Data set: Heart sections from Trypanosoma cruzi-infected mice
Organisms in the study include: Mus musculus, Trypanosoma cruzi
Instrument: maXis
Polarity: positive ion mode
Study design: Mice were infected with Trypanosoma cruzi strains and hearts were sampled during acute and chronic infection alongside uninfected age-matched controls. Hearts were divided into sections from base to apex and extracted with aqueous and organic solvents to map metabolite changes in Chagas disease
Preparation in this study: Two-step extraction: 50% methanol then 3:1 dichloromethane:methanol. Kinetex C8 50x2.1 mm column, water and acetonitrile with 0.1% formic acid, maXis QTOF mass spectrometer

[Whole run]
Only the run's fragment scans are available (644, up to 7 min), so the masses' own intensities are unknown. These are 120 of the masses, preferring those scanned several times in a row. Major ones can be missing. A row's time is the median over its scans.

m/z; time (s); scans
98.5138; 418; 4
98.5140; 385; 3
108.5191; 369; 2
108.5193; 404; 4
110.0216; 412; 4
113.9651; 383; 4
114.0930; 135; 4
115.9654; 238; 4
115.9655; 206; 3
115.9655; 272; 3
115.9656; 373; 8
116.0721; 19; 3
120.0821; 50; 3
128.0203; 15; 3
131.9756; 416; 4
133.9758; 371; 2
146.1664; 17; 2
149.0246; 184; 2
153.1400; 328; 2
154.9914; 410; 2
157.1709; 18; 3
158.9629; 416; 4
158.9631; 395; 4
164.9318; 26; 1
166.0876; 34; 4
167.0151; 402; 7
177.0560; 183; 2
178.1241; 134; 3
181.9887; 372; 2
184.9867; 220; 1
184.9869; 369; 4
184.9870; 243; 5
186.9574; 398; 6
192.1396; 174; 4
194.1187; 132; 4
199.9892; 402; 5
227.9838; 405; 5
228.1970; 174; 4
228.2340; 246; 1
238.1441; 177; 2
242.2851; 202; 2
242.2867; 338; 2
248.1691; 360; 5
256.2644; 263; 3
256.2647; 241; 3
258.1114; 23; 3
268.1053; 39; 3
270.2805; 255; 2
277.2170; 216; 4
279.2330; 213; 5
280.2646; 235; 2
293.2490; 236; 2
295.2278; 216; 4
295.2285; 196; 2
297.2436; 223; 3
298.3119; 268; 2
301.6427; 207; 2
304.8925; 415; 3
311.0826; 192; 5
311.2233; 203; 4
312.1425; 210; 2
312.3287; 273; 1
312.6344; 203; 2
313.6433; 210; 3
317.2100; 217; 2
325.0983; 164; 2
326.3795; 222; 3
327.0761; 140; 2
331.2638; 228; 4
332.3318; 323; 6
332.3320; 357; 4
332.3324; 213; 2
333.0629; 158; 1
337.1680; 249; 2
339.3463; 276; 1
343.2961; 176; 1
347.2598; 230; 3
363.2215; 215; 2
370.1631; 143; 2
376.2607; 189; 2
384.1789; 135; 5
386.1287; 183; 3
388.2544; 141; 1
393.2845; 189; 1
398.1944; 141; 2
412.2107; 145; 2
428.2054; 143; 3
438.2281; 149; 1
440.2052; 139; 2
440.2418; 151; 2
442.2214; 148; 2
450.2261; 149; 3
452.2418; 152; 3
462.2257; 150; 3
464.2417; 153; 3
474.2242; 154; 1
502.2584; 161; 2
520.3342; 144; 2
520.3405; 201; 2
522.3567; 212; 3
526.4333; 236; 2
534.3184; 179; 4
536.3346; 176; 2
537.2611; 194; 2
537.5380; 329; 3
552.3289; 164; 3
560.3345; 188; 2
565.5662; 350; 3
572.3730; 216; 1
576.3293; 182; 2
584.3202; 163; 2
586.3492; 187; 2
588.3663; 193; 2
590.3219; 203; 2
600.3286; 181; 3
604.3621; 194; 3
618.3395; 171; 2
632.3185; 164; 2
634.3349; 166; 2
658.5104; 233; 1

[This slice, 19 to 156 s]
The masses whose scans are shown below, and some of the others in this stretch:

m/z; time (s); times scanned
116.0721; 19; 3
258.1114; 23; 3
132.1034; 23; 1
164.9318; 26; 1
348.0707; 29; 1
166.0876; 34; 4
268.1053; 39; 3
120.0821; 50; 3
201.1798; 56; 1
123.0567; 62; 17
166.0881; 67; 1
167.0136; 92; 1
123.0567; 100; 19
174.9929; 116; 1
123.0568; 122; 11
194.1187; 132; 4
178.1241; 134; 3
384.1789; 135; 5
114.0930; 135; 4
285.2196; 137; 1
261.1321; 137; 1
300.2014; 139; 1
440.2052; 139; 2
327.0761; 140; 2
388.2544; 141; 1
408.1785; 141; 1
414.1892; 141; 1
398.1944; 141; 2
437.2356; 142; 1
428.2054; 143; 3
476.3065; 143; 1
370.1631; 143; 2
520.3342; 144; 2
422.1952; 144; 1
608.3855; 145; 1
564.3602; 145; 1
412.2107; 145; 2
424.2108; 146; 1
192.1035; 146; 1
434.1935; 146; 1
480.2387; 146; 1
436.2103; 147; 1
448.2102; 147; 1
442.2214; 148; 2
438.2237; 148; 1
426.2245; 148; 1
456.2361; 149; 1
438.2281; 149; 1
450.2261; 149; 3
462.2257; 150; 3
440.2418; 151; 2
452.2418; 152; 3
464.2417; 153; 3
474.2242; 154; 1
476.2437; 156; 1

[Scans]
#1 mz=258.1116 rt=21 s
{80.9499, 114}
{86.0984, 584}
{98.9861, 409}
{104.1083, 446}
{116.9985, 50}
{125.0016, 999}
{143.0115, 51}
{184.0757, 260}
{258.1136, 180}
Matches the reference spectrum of Glycero-3-phosphocholine. Formula C8H21NO6P, ion [M]+, structure C(OP(=O)(O)OCC[N+](C)(C)C)C(O)CO.
Peak formulas, by exact mass:
  104.1083 C5H14NO+ loss of C3H7O5P

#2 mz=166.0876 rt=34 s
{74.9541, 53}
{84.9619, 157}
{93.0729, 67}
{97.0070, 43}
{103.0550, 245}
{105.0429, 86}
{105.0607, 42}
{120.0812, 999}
Phenylalanine, C9H11NO2, [M+H]+, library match (level 2). SMILES OC(=O)C(N)Cc1ccccc1.
Peak formulas, by exact mass:
  103.0550 C8H7+ loss of CH5NO2
  120.0812 C8H10N+ loss of CH2O2

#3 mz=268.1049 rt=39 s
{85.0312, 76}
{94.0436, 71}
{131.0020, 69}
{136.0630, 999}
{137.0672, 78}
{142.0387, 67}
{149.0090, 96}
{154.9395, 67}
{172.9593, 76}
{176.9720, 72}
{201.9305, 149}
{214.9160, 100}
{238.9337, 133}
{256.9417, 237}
Likely formula C10H13N5O4 ([M+H]+, ion C10H14N5O4+). Likely class: Purine nucleosides.
Chance of each structure for C10H13N5O4 [M+H]+:
  Adenosine, Nc1ncnc2c1ncn2C1OC(CO)C(O)C1O: 0.17
  2-(hydroxymethyl)-5-(2-imino-1H-purin-9-yl)oxolane-3,4-diol, N=c1nc2c(c[nH]1)ncn2C1OC(CO)C(O)C1O: 0.03
  not listed: 0.80
Peak formulas, by exact mass:
  136.0630 C5H6N5+ loss of C5H8O4

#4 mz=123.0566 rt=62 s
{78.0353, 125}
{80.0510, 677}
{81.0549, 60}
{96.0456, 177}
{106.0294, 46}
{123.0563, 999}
[M+H]+ of C6H6N2O: Nicotinamide, NC(=O)c1cccnc1.
Chance of each structure for C6H6N2O [M+H]+:
  Nicotinamide, NC(=O)c1cccnc1: 0.91
  not listed: 0.09
Peak formulas, by exact mass:
  78.0353 C5H4N+ loss of CH3NO
  80.0510 C5H6N+ loss of HNCO
  96.0456 C5H6NO+ loss of HCN
  106.0294 C6H4NO+ loss of NH3
  123.0563 precursor

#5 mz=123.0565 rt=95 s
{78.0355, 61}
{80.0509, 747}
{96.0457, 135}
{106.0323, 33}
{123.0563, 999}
[M+H]+ of C6H6N2O: Nicotinamide, NC(=O)c1cccnc1.
Chance of each structure for C6H6N2O [M+H]+:
  Nicotinamide, NC(=O)c1cccnc1: 0.90
  not listed: 0.10
Peak formulas, by exact mass:
  78.0355 C5H4N+ loss of CH3NO
  80.0509 C5H6N+ loss of HNCO
  96.0457 C5H6NO+ loss of HCN
  123.0563 precursor

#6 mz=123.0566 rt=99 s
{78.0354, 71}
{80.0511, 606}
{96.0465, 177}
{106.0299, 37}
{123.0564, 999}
[M+H]+ of C6H6N2O: Nicotinamide, NC(=O)c1cccnc1.
Chance of each structure for C6H6N2O [M+H]+:
  Nicotinamide, NC(=O)c1cccnc1: 0.90
  not listed: 0.10
Peak formulas, by exact mass:
  78.0354 C5H4N+ loss of CH3NO
  80.0511 C5H6N+ loss of HNCO
  106.0299 C6H4NO+ loss of NH3
  123.0564 precursor

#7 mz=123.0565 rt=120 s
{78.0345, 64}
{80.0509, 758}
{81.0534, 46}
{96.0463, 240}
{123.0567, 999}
[M+H]+ of C6H6N2O: Nicotinamide, NC(=O)c1cccnc1.
Chance of each structure for C6H6N2O [M+H]+:
  Nicotinamide, NC(=O)c1cccnc1: 0.91
  not listed: 0.09
Peak formulas, by exact mass:
  78.0345 C5H4N+ loss of CH3NO
  80.0509 C5H6N+ loss of HNCO
  123.0567 precursor

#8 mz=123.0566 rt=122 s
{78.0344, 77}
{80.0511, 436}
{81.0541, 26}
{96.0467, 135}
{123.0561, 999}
[M+H]+ of C6H6N2O: Nicotinamide, NC(=O)c1cccnc1.
Chance of each structure for C6H6N2O [M+H]+:
  Nicotinamide, NC(=O)c1cccnc1: 0.90
  not listed: 0.10
Peak formulas, by exact mass:
  78.0344 C5H4N+ loss of CH3NO
  80.0511 C5H6N+ loss of HNCO
  123.0561 precursor

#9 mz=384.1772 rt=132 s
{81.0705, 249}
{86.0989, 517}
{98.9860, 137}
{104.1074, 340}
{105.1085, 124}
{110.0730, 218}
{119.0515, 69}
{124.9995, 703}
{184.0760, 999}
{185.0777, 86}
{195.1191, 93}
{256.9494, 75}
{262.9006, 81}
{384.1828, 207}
The ion is C15H31NO8P+.
Peak formulas, by exact mass:
  81.0705 C6H9+
  104.1074 C5H14NO+
  124.9995 C2H6O4P+
  184.0760 C12H10NO+
  384.1828 precursor

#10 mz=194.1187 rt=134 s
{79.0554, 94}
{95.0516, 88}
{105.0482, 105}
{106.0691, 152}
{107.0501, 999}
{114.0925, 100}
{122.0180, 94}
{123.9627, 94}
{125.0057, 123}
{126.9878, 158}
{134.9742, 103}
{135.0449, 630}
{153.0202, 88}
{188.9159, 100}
The ion is C11H16NO2+.
Peak formulas, by exact mass:
  79.0554 C6H7+ loss of C5H9NO2
  107.0501 C7H7O+ loss of C4H9NO
  114.0925 C6H12NO+ loss of C5H4O
  135.0449 C8H7O2+ loss of C3H9N

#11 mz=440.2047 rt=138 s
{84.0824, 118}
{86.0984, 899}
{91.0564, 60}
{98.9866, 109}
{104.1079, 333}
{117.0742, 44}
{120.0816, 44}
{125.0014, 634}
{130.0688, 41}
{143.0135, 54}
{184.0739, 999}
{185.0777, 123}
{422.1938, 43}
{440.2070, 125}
Fragments with one fitting formula: 104.1079 C5H14NO+, 84.0824 C5H10N+. Often a marker: 104.1079 (choline); isomers are possible.

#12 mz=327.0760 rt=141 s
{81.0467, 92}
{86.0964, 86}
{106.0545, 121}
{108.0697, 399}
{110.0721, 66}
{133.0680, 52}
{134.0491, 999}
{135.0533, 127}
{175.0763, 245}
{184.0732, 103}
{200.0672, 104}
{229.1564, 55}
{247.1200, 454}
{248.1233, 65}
Mass differences fit SO3 to 247.1200. Fragments with one fitting formula: 86.0964 C5H12N+. Candidate ion formulas, none certain: C12H15N4O5S+, score 0.45.

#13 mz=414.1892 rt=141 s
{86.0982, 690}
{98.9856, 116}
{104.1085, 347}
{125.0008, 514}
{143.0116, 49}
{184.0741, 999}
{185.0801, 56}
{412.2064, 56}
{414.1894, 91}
Tentatively the lipid LPC 8:1;O2 (C16H32NO9P, [M+H]+).
Peak formulas, by exact mass:
  86.0982 C5H12N+
  98.9856 H4O4P+
  104.1085 C5H14NO+
  125.0008 C2H6O4P+
  414.1894 precursor

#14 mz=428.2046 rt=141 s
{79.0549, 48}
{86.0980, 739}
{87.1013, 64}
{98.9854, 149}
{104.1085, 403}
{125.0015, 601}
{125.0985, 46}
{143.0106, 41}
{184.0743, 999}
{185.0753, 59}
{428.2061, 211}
Probably LPC 9:1;O2, C17H34NO9P, as [M+H]+.
Peak formulas, by exact mass:
  79.0549 C6H7+
  86.0980 C5H12N+
  98.9854 H4O4P+
  104.1085 C5H14NO+
  125.0015 C2H6O4P+
  143.0106 C2H8O5P+
  428.2061 precursor

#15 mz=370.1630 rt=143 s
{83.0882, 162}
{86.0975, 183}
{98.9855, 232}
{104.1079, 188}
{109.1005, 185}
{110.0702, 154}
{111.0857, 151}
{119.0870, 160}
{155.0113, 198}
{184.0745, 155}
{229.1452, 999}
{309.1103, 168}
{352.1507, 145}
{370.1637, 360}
Mass differences fit H2O to 352.1507, C2H8NO4P to 229.1452. Fragments with one fitting formula: 104.1079 C5H14NO+, 86.0975 C5H12N+. Often a marker: 104.1079 (choline); isomers are possible. Candidate ion formulas, none certain: C19H25NNaO5+, score 0.26.

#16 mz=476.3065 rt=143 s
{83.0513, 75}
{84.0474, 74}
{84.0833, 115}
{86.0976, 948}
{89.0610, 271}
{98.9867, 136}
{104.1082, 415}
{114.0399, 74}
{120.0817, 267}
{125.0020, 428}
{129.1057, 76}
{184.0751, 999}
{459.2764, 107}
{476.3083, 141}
Fragments with one fitting formula: 120.0817 C8H10N+, 104.1082 C5H14NO+, 89.0610 C4H9O2+, 86.0976 C5H12N+. Often a marker: 120.0817 (phenylalanine immonium), 104.1082 (choline), 89.0610 (polyethylene glycol unit); isomers are possible.

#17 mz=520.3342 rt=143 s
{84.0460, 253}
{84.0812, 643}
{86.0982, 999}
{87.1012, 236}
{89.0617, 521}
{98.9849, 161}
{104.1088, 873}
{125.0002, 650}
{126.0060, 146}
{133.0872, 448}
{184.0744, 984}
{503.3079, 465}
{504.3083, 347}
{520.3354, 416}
Mass differences fit NH3 to 503.3079. Fragments with one fitting formula: 84.0812 C5H10N+, 84.0460 C4H6NO+. Often a marker: 84.0812 (lysine or pipecolate immonium), 84.0460 (glutamate or glutamine fragment); isomers are possible.

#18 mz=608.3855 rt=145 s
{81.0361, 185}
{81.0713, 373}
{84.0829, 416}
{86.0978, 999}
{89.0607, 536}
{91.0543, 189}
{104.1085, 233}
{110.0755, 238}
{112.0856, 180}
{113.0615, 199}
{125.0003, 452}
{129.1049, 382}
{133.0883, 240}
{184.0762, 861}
Fragments with one fitting formula: 104.1085 C5H14NO+, 89.0607 C4H9O2+, 86.0978 C5H12N+, 81.0713 C6H9+. Often a marker: 104.1085 (choline), 89.0607 (polyethylene glycol unit); isomers are possible.

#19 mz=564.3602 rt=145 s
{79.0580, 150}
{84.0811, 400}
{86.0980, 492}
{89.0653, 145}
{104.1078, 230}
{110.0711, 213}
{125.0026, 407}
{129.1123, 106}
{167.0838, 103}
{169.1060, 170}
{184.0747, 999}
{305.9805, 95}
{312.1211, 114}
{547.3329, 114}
Mass differences fit NH3 to 547.3329. Fragments with one fitting formula: 129.1123 C5H13N4+, 104.1078 C5H14NO+, 86.0980 C5H12N+, 84.0811 C5H10N+. Often a marker: 104.1078 (choline), 84.0811 (lysine or pipecolate immonium); isomers are possible.

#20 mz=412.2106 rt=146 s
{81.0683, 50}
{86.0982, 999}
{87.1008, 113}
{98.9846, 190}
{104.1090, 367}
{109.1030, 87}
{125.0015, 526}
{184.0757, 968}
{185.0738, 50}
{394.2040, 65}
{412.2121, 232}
The ion is C17H35NO8P+.
Peak formulas, by exact mass:
  98.9846 H4O4P+
  125.0015 C2H6O4P+
  184.0757 C12H10NO+
  412.2121 precursor

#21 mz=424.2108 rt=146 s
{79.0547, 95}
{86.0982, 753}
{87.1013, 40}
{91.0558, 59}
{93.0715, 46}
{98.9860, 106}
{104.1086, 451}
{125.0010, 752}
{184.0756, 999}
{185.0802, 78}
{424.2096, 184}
Likely formula C18H34NO8P ([M+H]+, ion C18H35NO8P+). Likely class: Glycerophospholipids.
Peak formulas, by exact mass:
  79.0547 C6H7+
  86.0982 C5H12N+
  91.0558 C7H7+
  93.0715 C7H9+
  104.1086 C5H14NO+
  125.0010 C2H6O4P+
  184.0756 C12H10NO+
  424.2096 precursor

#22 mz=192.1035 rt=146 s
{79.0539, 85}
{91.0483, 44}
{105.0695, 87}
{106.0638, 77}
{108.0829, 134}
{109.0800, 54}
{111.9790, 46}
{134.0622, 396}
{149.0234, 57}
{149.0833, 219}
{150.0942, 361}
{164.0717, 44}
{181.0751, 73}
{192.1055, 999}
Mass differences fit C2H4 to 164.0717, C2H2O to 150.0942.

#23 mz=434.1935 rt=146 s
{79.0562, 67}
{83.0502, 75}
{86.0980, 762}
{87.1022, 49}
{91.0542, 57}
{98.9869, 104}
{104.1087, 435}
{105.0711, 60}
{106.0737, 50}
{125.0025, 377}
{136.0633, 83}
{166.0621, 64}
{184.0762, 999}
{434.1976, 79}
Fragments with one fitting formula: 104.1087 C5H14NO+, 86.0980 C5H12N+. Often a marker: 104.1087 (choline); isomers are possible.

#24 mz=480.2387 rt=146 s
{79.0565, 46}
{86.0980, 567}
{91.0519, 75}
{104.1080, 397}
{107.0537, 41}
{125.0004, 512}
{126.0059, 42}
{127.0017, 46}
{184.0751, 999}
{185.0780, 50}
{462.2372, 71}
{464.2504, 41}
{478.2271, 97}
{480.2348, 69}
Fragments with one fitting formula: 104.1080 C5H14NO+, 86.0980 C5H12N+. Often a marker: 104.1080 (choline); isomers are possible.

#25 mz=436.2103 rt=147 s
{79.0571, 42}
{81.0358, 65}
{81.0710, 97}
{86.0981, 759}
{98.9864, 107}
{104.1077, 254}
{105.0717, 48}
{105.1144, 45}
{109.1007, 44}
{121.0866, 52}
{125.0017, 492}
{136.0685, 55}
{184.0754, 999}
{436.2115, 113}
Best ion formula, uncertain: C19H35NO8P+.
Peak formulas, by exact mass:
  81.0710 C6H9+
  86.0981 C5H12N+
  104.1077 C5H14NO+
  109.1007 C8H13+
  121.0866 C5H13O3+
  436.2115 precursor

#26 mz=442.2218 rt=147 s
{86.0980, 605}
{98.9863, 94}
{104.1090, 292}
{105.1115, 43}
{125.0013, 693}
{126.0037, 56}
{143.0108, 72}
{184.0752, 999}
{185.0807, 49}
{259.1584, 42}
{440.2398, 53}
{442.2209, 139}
Likely formula C18H36NO9P ([M+H]+, ion C18H37NO9P+).
Peak formulas, by exact mass:
  86.0980 C5H12N+
  125.0013 C2H6O4P+
  143.0108 C2H8O5P+
  442.2209 precursor

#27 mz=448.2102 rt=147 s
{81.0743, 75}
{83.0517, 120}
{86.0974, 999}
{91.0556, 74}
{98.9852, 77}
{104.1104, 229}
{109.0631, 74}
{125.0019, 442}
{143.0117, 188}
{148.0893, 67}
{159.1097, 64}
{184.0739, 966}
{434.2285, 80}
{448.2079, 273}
Best ion formula, uncertain: C18H36NNaO8P+. Another ion of the same compound would help confirm this.
Peak formulas, by exact mass:
  86.0974 C5H12N+
  91.0556 C7H7+
  109.0631 C5H10NaO+
  448.2079 precursor

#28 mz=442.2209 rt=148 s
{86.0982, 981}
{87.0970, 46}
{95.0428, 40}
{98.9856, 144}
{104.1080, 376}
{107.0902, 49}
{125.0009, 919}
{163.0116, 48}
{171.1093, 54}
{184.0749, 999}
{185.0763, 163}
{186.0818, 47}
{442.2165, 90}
Likely formula C18H36NO9P ([M+H]+, ion C18H37NO9P+).
Peak formulas, by exact mass:
  98.9856 H4O4P+
  104.1080 C5H14NO+
  125.0009 C2H6O4P+
  442.2165 precursor

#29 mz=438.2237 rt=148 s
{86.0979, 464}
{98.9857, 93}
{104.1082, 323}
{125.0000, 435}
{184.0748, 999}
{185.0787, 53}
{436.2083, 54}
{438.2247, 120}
Likely formula C19H36NO8P ([M+H]+, ion C19H37NO8P+).
Peak formulas, by exact mass:
  86.0979 C5H12N+
  98.9857 H4O4P+
  104.1082 C5H14NO+
  125.0000 C2H6O4P+
  438.2247 precursor

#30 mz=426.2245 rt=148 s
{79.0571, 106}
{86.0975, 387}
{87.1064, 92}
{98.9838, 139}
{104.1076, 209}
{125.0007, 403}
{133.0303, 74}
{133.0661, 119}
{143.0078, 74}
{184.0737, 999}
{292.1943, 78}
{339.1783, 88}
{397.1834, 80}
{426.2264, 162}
Tentatively the lipid PC 10:0 (C18H36NO8P, [M+H]+).
Peak formulas, by exact mass:
  86.0975 C5H12N+
  98.9838 H4O4P+
  104.1076 C5H14NO+
  125.0007 C2H6O4P+
  133.0661 C9H9O+
  184.0737 C5H15NO4P+
  426.2264 precursor

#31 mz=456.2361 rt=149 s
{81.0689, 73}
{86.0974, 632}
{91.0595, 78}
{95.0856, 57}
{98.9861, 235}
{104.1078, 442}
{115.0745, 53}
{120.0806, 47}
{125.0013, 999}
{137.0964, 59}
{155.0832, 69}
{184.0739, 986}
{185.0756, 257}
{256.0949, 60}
Best ion formula, uncertain: C19H39NO9P+.
Peak formulas, by exact mass:
  81.0689 C6H9+
  86.0974 C5H12N+
  95.0856 C7H11+
  104.1078 C5H14NO+
  115.0745 C6H11O2+
  120.0806 C8H10N+
  125.0013 C2H6O4P+
  137.0964 C9H13O+
  155.0832 C5H16O3P+
  184.0739 C5H15NO4P+
  256.0949 C8H19NO6P+

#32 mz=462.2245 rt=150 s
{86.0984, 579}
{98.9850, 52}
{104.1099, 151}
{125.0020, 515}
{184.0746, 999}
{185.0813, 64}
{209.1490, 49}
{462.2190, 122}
The ion is C19H38NNaO8P+. Another ion of the same compound would help confirm this.
Peak formulas, by exact mass:
  185.0813 C9H13O4+
  462.2190 precursor

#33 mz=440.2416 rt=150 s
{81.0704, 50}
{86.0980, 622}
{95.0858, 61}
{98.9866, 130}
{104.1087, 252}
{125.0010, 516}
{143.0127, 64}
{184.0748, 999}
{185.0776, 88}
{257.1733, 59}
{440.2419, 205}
Tentatively the lipid PC 11:0 (C19H38NO8P, [M+H]+).
Peak formulas, by exact mass:
  81.0704 C6H9+
  86.0980 C5H12N+
  95.0858 C7H11+
  104.1087 C5H14NO+
  125.0010 C2H6O4P+
  257.1733 C14H25O4+ loss of C5H14NO4P
  440.2419 precursor

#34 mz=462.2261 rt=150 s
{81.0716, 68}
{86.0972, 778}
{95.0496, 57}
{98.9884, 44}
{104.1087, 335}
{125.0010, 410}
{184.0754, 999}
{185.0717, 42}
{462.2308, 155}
Elutes with scan 33, and together they fit one molecule, C19H38NO8P, as [M+H]+ there and [M+Na]+ here. So this ion is probably C19H38NNaO8P+.
Peak formulas, by exact mass:
  81.0716 C6H9+
  86.0972 C5H12N+
  95.0496 C6H7O+
  104.1087 C5H14NO+
  184.0754 C12H10NO+

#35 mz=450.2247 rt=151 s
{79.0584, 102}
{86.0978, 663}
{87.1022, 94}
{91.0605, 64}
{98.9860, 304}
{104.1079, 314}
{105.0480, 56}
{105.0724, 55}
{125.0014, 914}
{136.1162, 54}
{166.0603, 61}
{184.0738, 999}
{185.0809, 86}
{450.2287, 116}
Best ion formula, uncertain: C20H37NO8P+.
Chance of each structure for C20H36NO8P [M+H]+:
  CCCC=CC(=O)OCC(COP(=O)([O-])OCC[N+](C)(C)C)OC(=O)C=CCCC (in silico): 0.12
  not listed: 0.88
Peak formulas, by exact mass:
  86.0978 C5H12N+
  104.1079 C5H14NO+
  125.0014 C2H6O4P+
  184.0738 C5H15NO4P+
  185.0809 C9H13O4+
  450.2287 precursor

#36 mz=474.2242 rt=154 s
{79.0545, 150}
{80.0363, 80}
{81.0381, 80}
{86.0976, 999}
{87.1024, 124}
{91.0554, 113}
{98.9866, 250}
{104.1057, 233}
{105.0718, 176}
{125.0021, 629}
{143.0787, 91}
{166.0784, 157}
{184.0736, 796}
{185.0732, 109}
Likely formula C20H38NO8P ([M+Na]+, ion C20H38NNaO8P+). Another ion of the same compound would help confirm this.
Peak formulas, by exact mass:
  79.0545 C6H7+
  86.0976 C5H12N+
  91.0554 C7H7+
  104.1057 C5H14NO+

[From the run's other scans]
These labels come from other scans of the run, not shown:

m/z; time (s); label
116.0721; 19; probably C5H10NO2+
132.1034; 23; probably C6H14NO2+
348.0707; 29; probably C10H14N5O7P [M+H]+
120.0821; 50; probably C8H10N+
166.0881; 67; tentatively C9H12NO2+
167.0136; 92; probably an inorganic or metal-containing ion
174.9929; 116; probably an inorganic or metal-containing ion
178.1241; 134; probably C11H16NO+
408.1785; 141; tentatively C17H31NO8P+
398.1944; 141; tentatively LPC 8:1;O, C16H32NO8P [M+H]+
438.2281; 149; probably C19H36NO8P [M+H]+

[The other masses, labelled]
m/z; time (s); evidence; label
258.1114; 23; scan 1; putatively Glycero-3-phosphocholine, C8H21NO6P [M]+
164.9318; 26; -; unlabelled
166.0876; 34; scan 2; putatively Phenylalanine, C9H11NO2 [M+H]+
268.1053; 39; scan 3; probably C10H13N5O4 [M+H]+
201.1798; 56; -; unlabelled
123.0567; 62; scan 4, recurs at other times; Nicotinamide, C6H6N2O [M+H]+ (perhaps background, or a peak's tail)
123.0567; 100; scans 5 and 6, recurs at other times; Nicotinamide, C6H6N2O [M+H]+ (perhaps background, or a peak's tail)
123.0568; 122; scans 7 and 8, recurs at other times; Nicotinamide, C6H6N2O [M+H]+ (perhaps background, or a peak's tail)
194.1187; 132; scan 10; C11H16NO2+
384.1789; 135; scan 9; C15H31NO8P+
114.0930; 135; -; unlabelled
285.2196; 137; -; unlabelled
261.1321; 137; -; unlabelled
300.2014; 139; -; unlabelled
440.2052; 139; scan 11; unlabelled
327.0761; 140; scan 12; unlabelled
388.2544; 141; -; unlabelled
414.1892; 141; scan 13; tentatively LPC 8:1;O2, C16H32NO9P [M+H]+
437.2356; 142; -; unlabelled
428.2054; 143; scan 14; likely LPC 9:1;O2, C17H34NO9P [M+H]+
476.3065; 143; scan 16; unlabelled
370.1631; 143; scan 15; unlabelled
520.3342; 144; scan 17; unlabelled
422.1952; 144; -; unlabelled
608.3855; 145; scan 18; unlabelled
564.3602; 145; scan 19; unlabelled
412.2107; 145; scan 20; C17H35NO8P+
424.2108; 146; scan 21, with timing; probably [M+H-H2O]+ of the molecule that gives 442.2214 (C18H36NO9P)
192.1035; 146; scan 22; unlabelled
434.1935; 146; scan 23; unlabelled
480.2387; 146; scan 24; unlabelled
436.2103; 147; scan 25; tentatively C19H35NO8P+
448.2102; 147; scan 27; tentatively C18H36NNaO8P+
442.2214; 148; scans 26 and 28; probably C18H36NO9P [M+H]+
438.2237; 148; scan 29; probably C19H36NO8P [M+H]+
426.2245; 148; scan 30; tentatively PC 10:0, C18H36NO8P [M+H]+
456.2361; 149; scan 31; tentatively C19H39NO9P+
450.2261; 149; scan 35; tentatively C20H37NO8P+
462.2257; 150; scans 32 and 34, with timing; probably [M+Na]+ of the molecule that gives 440.2418 (tentatively PC 11:0)
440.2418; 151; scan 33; tentatively PC 11:0, C19H38NO8P [M+H]+
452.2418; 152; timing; probably [M+H]+ of the molecule that gives 474.2242 (C20H38NO8P)
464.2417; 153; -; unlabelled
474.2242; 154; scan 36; probably C20H38NO8P [M+Na]+
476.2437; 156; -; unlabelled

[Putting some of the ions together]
- At 148 s, 2 masses probably come from one molecule, C18H36NO9P: 442.2214 [M+H]+ and 424.2108 [M+H-H2O]+.
- At 151 s, 2 masses probably come from one molecule, tentatively PC 11:0 (C19H38NO8P): 440.2418 [M+H]+ and 462.2257 [M+Na]+.
- At 154 s, 2 masses probably come from one molecule, C20H38NO8P: 474.2242 [M+Na]+ and 452.2418 [M+H]+.